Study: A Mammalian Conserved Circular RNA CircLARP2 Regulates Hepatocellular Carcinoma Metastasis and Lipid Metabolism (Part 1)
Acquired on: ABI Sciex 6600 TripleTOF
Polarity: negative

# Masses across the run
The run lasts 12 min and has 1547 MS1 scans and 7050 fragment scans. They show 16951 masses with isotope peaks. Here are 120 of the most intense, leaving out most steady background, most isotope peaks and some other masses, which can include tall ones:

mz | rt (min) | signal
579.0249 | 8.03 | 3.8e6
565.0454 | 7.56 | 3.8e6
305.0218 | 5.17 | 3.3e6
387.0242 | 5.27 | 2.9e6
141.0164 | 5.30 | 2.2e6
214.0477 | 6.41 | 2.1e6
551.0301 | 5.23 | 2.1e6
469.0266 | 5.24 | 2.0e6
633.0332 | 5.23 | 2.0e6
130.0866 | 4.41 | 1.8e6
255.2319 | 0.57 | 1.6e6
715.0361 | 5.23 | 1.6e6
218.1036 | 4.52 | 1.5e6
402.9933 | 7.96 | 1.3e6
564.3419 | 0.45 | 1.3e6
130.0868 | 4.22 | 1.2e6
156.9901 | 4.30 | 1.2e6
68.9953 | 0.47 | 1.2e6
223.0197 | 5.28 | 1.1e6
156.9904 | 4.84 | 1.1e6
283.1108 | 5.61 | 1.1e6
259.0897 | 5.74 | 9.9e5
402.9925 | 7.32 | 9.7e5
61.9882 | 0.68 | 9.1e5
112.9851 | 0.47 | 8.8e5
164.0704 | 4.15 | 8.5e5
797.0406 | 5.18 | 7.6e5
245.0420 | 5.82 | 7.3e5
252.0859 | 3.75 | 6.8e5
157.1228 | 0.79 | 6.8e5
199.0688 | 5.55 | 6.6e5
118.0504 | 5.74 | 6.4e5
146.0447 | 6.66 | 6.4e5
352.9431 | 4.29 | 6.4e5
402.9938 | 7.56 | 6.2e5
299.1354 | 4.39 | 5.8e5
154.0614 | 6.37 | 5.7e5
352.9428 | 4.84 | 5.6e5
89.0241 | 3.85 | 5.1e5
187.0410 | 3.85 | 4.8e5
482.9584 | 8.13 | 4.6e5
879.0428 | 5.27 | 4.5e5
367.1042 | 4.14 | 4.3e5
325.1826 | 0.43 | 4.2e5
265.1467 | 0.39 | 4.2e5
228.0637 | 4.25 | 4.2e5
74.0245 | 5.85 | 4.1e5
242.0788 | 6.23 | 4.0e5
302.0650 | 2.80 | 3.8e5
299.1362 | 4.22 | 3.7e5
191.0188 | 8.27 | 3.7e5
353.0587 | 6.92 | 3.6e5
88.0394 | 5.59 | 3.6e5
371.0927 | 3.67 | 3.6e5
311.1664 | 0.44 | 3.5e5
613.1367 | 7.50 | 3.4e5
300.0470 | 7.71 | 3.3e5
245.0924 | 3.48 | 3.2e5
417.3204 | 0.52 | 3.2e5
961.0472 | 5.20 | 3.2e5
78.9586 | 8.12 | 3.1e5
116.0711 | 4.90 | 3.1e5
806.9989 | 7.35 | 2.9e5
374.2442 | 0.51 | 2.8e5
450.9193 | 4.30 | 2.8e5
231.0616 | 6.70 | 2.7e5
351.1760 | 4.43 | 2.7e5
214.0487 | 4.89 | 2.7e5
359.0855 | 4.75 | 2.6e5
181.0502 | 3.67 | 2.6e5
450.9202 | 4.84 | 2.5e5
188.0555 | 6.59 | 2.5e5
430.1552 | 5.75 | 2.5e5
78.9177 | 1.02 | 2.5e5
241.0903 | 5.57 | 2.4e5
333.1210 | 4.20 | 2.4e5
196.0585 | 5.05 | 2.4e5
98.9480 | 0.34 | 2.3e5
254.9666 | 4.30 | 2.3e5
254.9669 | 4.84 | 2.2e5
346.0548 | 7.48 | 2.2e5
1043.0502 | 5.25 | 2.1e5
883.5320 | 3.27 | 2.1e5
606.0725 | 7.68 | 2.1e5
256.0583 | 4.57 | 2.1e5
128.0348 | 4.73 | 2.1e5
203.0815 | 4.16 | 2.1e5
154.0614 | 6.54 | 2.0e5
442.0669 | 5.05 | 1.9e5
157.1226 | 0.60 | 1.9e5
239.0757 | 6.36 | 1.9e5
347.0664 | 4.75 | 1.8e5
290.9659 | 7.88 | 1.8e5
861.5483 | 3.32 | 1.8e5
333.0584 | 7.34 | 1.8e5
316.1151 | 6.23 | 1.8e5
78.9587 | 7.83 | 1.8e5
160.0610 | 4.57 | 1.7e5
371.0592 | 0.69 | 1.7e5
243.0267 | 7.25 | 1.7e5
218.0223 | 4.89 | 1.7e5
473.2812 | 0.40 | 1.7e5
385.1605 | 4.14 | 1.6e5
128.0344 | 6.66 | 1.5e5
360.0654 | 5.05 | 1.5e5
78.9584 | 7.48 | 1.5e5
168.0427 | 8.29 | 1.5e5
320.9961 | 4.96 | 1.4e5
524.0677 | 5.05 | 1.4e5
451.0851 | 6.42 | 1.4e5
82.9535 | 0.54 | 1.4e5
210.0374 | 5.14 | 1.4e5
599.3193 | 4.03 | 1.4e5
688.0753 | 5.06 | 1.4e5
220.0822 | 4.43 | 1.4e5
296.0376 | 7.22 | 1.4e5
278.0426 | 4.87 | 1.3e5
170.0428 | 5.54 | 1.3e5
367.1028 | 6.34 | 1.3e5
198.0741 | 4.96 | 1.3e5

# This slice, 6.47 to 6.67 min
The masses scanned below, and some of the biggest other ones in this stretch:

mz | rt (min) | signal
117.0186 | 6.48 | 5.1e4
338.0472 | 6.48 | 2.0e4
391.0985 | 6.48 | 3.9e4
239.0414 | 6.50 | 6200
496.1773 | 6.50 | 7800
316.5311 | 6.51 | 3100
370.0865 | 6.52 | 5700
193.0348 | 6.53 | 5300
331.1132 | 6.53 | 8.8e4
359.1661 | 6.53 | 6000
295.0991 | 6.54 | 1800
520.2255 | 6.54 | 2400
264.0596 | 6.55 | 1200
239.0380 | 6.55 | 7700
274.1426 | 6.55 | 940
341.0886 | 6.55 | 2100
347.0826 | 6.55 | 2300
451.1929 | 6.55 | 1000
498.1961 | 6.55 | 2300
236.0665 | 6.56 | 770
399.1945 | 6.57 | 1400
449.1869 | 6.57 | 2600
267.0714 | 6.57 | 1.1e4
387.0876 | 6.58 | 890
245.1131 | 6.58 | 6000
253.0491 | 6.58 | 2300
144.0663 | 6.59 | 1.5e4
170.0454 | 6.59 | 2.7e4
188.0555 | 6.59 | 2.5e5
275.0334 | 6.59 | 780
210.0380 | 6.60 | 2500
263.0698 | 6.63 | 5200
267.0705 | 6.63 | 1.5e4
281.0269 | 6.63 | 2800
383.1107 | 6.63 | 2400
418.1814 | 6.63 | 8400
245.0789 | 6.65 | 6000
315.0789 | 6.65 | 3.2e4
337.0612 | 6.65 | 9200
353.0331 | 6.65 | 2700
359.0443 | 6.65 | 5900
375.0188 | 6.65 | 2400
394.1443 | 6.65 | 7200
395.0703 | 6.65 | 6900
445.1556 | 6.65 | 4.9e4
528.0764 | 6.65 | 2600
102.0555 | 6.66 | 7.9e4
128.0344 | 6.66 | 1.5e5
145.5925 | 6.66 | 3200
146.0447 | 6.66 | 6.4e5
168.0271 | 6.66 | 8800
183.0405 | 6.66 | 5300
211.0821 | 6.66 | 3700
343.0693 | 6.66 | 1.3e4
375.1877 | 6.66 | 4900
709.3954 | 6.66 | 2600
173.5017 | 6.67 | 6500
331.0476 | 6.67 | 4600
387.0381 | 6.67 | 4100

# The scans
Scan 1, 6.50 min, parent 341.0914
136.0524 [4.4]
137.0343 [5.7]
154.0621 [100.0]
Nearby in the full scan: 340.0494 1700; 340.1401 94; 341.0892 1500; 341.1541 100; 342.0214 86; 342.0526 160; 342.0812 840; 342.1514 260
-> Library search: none. Candidate ion formulas, none certain: C21H13N2O3- 0.14; C15H18ClN2O5- 0.09.

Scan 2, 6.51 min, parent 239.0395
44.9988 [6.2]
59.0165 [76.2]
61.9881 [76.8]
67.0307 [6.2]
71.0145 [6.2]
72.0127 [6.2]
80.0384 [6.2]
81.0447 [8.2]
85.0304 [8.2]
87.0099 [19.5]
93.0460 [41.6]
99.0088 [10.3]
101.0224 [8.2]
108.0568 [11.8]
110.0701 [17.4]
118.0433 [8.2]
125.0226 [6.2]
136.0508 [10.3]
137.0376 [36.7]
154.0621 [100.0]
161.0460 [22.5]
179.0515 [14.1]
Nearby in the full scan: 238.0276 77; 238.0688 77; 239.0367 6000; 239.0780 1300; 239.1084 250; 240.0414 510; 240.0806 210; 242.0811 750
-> Ion formula C7H11O9-; adduct and structure open. Another ion of the same compound would help confirm this. Much of the strong signal is not assigned to this ion.

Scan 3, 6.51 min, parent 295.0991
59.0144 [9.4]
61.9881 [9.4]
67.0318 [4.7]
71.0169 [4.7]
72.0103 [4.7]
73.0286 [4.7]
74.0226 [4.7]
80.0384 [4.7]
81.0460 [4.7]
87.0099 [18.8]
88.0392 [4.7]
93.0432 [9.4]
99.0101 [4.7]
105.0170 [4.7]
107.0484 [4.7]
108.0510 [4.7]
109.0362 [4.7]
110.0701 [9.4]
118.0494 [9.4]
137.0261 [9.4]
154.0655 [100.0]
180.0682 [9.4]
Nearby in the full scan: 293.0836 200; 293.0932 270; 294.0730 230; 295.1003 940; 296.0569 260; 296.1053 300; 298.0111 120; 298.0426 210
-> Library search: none. No formula scored well. Small ions: 87.0099 C3H3O3-, 59.0144 C2H3O2-.

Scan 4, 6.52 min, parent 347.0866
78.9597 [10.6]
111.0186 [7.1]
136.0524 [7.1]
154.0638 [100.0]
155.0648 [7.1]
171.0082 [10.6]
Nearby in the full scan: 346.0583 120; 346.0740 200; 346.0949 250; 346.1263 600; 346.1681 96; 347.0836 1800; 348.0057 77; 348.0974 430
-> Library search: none. Candidate ion formulas, none certain: C10H16N6O6P- 0.09. Small ions: 111.0186 C4H3N2O2-.

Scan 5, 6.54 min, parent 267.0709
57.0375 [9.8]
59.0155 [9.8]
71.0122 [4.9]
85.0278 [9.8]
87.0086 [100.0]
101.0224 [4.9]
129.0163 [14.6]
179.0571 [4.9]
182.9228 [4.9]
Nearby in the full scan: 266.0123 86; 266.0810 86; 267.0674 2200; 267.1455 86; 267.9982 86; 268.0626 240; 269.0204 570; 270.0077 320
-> Tentative composition C9H15O9-. Another ion of the same compound would help confirm this. (p = 0.83).
Peak assignments:
  87.0086: C3H3O3-
  179.0571: C6H11O6- (loss of C3H4O3)

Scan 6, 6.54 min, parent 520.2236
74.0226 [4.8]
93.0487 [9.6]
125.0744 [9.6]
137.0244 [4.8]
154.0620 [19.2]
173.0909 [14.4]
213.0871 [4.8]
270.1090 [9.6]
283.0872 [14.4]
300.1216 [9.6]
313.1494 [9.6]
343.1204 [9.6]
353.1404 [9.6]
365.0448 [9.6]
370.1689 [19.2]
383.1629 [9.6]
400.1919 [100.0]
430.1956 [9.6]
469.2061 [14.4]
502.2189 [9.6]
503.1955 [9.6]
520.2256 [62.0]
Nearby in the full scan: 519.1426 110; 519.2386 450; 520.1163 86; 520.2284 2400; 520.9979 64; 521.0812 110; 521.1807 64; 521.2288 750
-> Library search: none. No formula scored well.

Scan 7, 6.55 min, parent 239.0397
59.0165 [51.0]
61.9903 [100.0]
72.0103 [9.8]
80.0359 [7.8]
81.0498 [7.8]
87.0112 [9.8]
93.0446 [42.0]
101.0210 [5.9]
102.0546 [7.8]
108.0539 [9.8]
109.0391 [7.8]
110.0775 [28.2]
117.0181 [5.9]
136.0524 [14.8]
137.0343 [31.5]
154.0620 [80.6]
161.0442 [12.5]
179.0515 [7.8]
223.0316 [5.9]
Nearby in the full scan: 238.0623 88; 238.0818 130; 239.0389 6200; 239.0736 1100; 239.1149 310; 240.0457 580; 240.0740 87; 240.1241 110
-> Ion formula C7H11O9-; adduct and structure open. Another ion of the same compound would help confirm this. Much of the strong signal is not assigned to this ion.

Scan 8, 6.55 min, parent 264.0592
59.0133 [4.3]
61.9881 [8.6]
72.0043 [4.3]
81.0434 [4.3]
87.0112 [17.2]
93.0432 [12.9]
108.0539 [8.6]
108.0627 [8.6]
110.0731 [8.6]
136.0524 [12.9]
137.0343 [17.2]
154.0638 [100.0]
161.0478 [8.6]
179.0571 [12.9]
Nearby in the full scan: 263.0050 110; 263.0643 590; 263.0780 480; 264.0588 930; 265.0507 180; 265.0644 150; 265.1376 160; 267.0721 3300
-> Tentative composition C9H9F3N3O3-. A better scan would help confirm this.

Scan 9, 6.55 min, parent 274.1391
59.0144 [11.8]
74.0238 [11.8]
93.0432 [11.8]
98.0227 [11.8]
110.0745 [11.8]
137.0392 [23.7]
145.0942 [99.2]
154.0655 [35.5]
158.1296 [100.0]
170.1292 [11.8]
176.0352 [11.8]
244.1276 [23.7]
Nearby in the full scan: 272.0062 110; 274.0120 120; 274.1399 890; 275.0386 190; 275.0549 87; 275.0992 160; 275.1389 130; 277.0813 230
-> Ion formula C11H20N3O5-; adduct and structure open. A better scan would help confirm this.

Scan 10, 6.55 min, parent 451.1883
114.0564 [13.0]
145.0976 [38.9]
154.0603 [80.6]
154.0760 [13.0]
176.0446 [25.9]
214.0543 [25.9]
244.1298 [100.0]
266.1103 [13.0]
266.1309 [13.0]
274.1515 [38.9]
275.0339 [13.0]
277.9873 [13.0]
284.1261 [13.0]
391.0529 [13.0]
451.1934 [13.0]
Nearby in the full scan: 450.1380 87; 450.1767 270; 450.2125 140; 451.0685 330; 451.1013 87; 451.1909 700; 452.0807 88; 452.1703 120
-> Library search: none. Candidate ion formulas, none certain: C25H27N2O6- 0.10; C22H31N2O6S- 0.08. Small ions: 145.0976 C6H13N2O2-, 114.0564 C5H8NO2-.

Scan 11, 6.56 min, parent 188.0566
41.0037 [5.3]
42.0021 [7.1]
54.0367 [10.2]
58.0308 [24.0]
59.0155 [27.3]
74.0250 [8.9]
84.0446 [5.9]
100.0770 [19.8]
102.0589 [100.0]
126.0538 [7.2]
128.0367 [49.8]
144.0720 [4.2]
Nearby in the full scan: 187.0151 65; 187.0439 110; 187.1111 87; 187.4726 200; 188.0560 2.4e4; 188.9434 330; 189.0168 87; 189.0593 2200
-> Tentative composition C7H10NO5-. Another ion of the same compound would help confirm this. Much of the strong signal is not assigned to this ion.

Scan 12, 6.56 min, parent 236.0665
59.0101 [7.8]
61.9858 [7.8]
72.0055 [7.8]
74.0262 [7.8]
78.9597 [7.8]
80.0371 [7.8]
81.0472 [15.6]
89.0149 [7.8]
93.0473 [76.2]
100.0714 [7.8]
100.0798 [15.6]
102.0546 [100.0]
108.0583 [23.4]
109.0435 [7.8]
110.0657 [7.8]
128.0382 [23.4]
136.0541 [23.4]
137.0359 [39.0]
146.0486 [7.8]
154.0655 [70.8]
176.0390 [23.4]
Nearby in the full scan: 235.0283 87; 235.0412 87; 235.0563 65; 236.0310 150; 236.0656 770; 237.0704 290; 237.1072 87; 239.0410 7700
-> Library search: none. No formula scored well. Small ions: 102.0546 C4H8NO2-, 81.0472 C4H5N2-.

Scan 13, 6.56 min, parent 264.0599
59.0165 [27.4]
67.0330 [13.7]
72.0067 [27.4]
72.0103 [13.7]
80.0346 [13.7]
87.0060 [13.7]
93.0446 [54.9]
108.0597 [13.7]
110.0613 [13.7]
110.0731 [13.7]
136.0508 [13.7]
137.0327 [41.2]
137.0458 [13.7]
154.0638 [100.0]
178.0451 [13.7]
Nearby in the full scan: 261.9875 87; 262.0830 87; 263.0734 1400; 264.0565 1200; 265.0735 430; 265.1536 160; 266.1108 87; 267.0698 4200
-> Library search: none. Candidate ion formulas, none certain: C11H10N3O5- 0.11. Small ions: 72.0103 C2H2NO2-.

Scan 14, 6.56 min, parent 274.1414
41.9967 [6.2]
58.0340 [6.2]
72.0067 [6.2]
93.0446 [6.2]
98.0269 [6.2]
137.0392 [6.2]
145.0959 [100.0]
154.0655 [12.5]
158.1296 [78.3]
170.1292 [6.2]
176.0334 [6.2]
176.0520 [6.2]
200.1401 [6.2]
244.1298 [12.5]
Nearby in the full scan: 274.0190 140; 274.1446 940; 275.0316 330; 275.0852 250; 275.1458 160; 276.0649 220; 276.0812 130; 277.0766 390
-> Tentative composition C11H20N3O5-. A better scan would help confirm this.

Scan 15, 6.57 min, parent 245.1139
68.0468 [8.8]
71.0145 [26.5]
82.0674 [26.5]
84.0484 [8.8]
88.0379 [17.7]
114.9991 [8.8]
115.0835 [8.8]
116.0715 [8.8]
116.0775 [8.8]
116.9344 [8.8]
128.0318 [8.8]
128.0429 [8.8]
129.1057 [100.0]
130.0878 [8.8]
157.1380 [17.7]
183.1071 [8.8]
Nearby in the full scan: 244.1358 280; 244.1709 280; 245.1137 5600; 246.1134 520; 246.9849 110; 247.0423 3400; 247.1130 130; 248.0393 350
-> Ion formula C10H17N2O5-; adduct and structure open. A better scan would help confirm this. Much of the strong signal is not assigned to this ion.

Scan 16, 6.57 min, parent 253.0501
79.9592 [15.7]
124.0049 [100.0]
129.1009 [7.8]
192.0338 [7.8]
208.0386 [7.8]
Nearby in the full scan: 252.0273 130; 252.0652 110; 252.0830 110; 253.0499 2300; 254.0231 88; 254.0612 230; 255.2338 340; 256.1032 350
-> Likely Glutaurine, NC(CCC(=O)NCCS(=O)(=O)O)C(=O)O (C7H14N2O6S, [M-H]-). (p = 0.79). Likely class: Carboxylic acids and derivatives.
Candidates for C7H14N2O6S [M-H]-, with the chance of each:
  Glutaurine, NC(CCC(=O)NCCS(=O)(=O)O)C(=O)O 0.79
  not listed 0.21
Peak assignments:
  192.0338: C6H10NO4S- (loss of CH3NO2)

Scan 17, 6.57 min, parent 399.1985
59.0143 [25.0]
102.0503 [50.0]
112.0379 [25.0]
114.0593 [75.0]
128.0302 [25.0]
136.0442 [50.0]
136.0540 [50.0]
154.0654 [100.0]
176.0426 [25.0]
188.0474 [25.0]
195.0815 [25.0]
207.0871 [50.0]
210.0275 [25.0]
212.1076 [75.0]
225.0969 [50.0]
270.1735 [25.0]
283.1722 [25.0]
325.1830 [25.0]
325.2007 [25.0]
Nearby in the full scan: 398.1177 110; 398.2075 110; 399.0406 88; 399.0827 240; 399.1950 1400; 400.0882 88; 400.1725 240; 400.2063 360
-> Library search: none. No formula scored well. Mass differences fit C2H2O3 to 325.2007. Small ions: 59.0143 C2H3O2-.

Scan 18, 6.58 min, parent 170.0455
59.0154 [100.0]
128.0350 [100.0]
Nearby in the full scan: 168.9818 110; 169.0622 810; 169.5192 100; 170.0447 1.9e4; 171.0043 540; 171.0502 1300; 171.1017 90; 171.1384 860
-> Ion formula C7H8NO4-; adduct and structure open. (p = 0.98).
Peak assignments:
  128.0350: C5H6NO3- (loss of C2H2O)

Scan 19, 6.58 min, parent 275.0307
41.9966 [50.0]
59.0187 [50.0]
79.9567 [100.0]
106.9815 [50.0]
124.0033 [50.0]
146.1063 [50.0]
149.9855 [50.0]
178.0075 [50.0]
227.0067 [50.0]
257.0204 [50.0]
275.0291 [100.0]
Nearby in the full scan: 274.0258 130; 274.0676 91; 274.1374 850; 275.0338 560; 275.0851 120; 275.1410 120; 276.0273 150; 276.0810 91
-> Likely Glutaurine, NC(CCC(=O)NCCS(=O)(=O)O)C(=O)O (C7H14N2O6S, [M+Na-2H]-). (p = 0.75). Likely class: Carboxylic acids and derivatives. Another ion of the same compound would help confirm this.
Peak assignments:
  106.9815: C2H3O3S-
  257.0204: C7H10N2NaO5S- (loss of H2O)
  275.0291: C7H12N2NaO6S- (precursor)

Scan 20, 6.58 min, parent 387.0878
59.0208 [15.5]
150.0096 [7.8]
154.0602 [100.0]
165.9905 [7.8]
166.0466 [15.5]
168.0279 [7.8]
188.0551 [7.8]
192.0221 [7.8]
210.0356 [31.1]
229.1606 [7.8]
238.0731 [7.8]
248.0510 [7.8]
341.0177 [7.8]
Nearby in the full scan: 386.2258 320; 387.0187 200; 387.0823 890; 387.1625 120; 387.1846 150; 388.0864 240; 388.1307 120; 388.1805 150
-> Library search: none. No formula scored well.

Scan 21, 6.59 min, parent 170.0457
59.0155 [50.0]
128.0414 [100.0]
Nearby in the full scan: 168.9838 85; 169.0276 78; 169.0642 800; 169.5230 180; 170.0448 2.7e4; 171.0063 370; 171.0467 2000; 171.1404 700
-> Tentative composition C7H8NO4-. A better scan would help confirm this. Much of the strong signal is not assigned to this ion.

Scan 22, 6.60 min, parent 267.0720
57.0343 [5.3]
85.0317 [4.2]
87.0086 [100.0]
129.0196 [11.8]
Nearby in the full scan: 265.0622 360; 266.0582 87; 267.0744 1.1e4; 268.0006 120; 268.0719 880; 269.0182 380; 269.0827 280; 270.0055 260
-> Tentatively deamino-beta-neuraminic acid, O=C(O)C1(O)CC(O)C(O)C(C(O)C(O)CO)O1 (C9H16O9, [M-H]-). (p = 0.63).
Candidates for C9H16O9 [M-H]-, with the chance of each:
  deamino-beta-neuraminic acid, O=C(O)C1(O)CC(O)C(O)C(C(O)C(O)CO)O1 0.63
  siaX, O=C(O)C(=O)CC(O)C(O)C(O)C(O)C(O)CO 0.18
  not listed 0.19
Peak assignments:
  57.0343: C3H5O-
  87.0086: C3H3O3-
  129.0196: C5H5O4-

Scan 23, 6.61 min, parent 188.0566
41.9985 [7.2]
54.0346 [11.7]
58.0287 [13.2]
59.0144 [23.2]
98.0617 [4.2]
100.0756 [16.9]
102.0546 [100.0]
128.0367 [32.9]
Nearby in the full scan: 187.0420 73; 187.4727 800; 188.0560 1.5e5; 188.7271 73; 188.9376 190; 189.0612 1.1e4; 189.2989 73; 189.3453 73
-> Level 2: N-acetyl-dl-glutamic acid | C7H11NO5 | [M-H]- | CC(O)=NC(CCC(=O)O)C(=O)O.
Peak assignments:
  41.9985: CNO-
  54.0346: C3H4N-
  58.0287: C2H4NO-
  59.0144: C2H3O2- acetate or sugar cross-ring ion
  98.0617: C5H8NO- (loss of C2H2O4)
  100.0756: C5H10NO- (loss of C2O4)
  102.0546: C4H8NO2- (loss of C3H2O3)
  128.0367: C5H6NO3- (piece *CC(N=C(C)O)C(=O)O)

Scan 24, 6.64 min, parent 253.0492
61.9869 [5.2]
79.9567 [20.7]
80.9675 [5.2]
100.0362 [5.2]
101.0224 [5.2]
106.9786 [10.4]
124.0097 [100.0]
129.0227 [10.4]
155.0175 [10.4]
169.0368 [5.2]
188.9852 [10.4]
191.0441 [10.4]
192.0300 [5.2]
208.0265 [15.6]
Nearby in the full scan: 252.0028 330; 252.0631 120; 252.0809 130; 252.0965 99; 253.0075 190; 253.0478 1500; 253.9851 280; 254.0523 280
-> Likely Glutaurine, NC(CCC(=O)NCCS(=O)(=O)O)C(=O)O (C7H14N2O6S, [M-H]-). (p = 0.80).
Candidates for C7H14N2O6S [M-H]-, with the chance of each:
  Glutaurine, NC(CCC(=O)NCCS(=O)(=O)O)C(=O)O 0.80
  not listed 0.20
Peak assignments:
  188.9852: C6H5O5S-
  208.0265: C6H10NO5S- (loss of CH3NO)

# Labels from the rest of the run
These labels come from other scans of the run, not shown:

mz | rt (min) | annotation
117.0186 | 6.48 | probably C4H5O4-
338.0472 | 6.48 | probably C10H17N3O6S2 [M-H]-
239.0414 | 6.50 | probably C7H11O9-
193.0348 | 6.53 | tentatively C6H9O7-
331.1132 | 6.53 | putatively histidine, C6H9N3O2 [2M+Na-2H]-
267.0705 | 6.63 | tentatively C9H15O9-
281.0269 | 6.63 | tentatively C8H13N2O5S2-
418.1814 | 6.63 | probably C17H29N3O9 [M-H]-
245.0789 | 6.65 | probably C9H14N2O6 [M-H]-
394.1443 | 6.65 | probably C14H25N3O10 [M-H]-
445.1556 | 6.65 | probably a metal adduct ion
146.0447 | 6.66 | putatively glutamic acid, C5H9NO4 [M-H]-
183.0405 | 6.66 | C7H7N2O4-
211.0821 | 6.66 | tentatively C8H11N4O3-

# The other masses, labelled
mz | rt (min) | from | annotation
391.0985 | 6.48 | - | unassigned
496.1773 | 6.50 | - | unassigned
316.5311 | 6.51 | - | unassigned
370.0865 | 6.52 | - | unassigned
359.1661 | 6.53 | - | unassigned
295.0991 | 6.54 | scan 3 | unassigned
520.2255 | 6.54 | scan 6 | unassigned
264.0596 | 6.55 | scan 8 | tentatively C9H9F3N3O3-
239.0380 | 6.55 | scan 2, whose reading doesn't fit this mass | unassigned
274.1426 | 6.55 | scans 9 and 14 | probably C11H20N3O5-
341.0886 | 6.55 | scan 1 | unassigned
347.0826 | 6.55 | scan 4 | unassigned
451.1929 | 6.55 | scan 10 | unassigned
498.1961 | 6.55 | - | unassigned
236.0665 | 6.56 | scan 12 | unassigned
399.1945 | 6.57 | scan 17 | unassigned
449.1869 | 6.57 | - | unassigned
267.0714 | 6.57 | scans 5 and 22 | tentatively deamino-beta-neuraminic acid, C9H16O9 [M-H]-
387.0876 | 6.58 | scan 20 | unassigned
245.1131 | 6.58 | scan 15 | probably C10H17N2O5- (the spectrum may be mixed)
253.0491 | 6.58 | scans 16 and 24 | likely Glutaurine, C7H14N2O6S [M-H]-
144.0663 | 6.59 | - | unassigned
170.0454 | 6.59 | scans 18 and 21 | C7H8NO4-
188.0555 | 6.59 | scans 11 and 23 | putatively N-acetyl-dl-glutamic acid, C7H11NO5 [M-H]-
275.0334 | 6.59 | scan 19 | likely Glutaurine, C7H14N2O6S [M+Na-2H]-
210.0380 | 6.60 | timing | probably [M+Na-2H]- of the molecule that gives 188.0555 (putatively N-acetyl-dl-glutamic acid)
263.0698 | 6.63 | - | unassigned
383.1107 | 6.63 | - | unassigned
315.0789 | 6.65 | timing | probably [2M+Na-2H]- of the molecule that gives 146.0447 (putatively glutamic acid)
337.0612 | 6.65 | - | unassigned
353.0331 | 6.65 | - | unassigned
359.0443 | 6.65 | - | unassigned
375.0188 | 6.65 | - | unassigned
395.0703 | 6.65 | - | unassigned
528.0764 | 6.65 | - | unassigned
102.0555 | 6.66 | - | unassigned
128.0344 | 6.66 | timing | probably [M-H-H2O]- of the molecule that gives 146.0447 (putatively glutamic acid)
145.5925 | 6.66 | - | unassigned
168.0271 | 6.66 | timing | probably [M+Na-2H]- of the molecule that gives 146.0447 (putatively glutamic acid)
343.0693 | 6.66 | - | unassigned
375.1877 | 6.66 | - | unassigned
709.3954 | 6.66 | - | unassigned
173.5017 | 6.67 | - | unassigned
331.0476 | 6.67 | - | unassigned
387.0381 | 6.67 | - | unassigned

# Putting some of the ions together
- At 6.59 min, 2 masses probably come from one molecule, putatively N-acetyl-dl-glutamic acid (C7H11NO5): 188.0555 [M-H]- and 210.0380 [M+Na-2H]-.
- At 6.66 min, 4 masses probably come from one molecule, putatively glutamic acid (C5H9NO4): 146.0447 [M-H]-, 168.0271 [M+Na-2H]-, 128.0344 [M-H-H2O]- and 315.0789 [2M+Na-2H]-.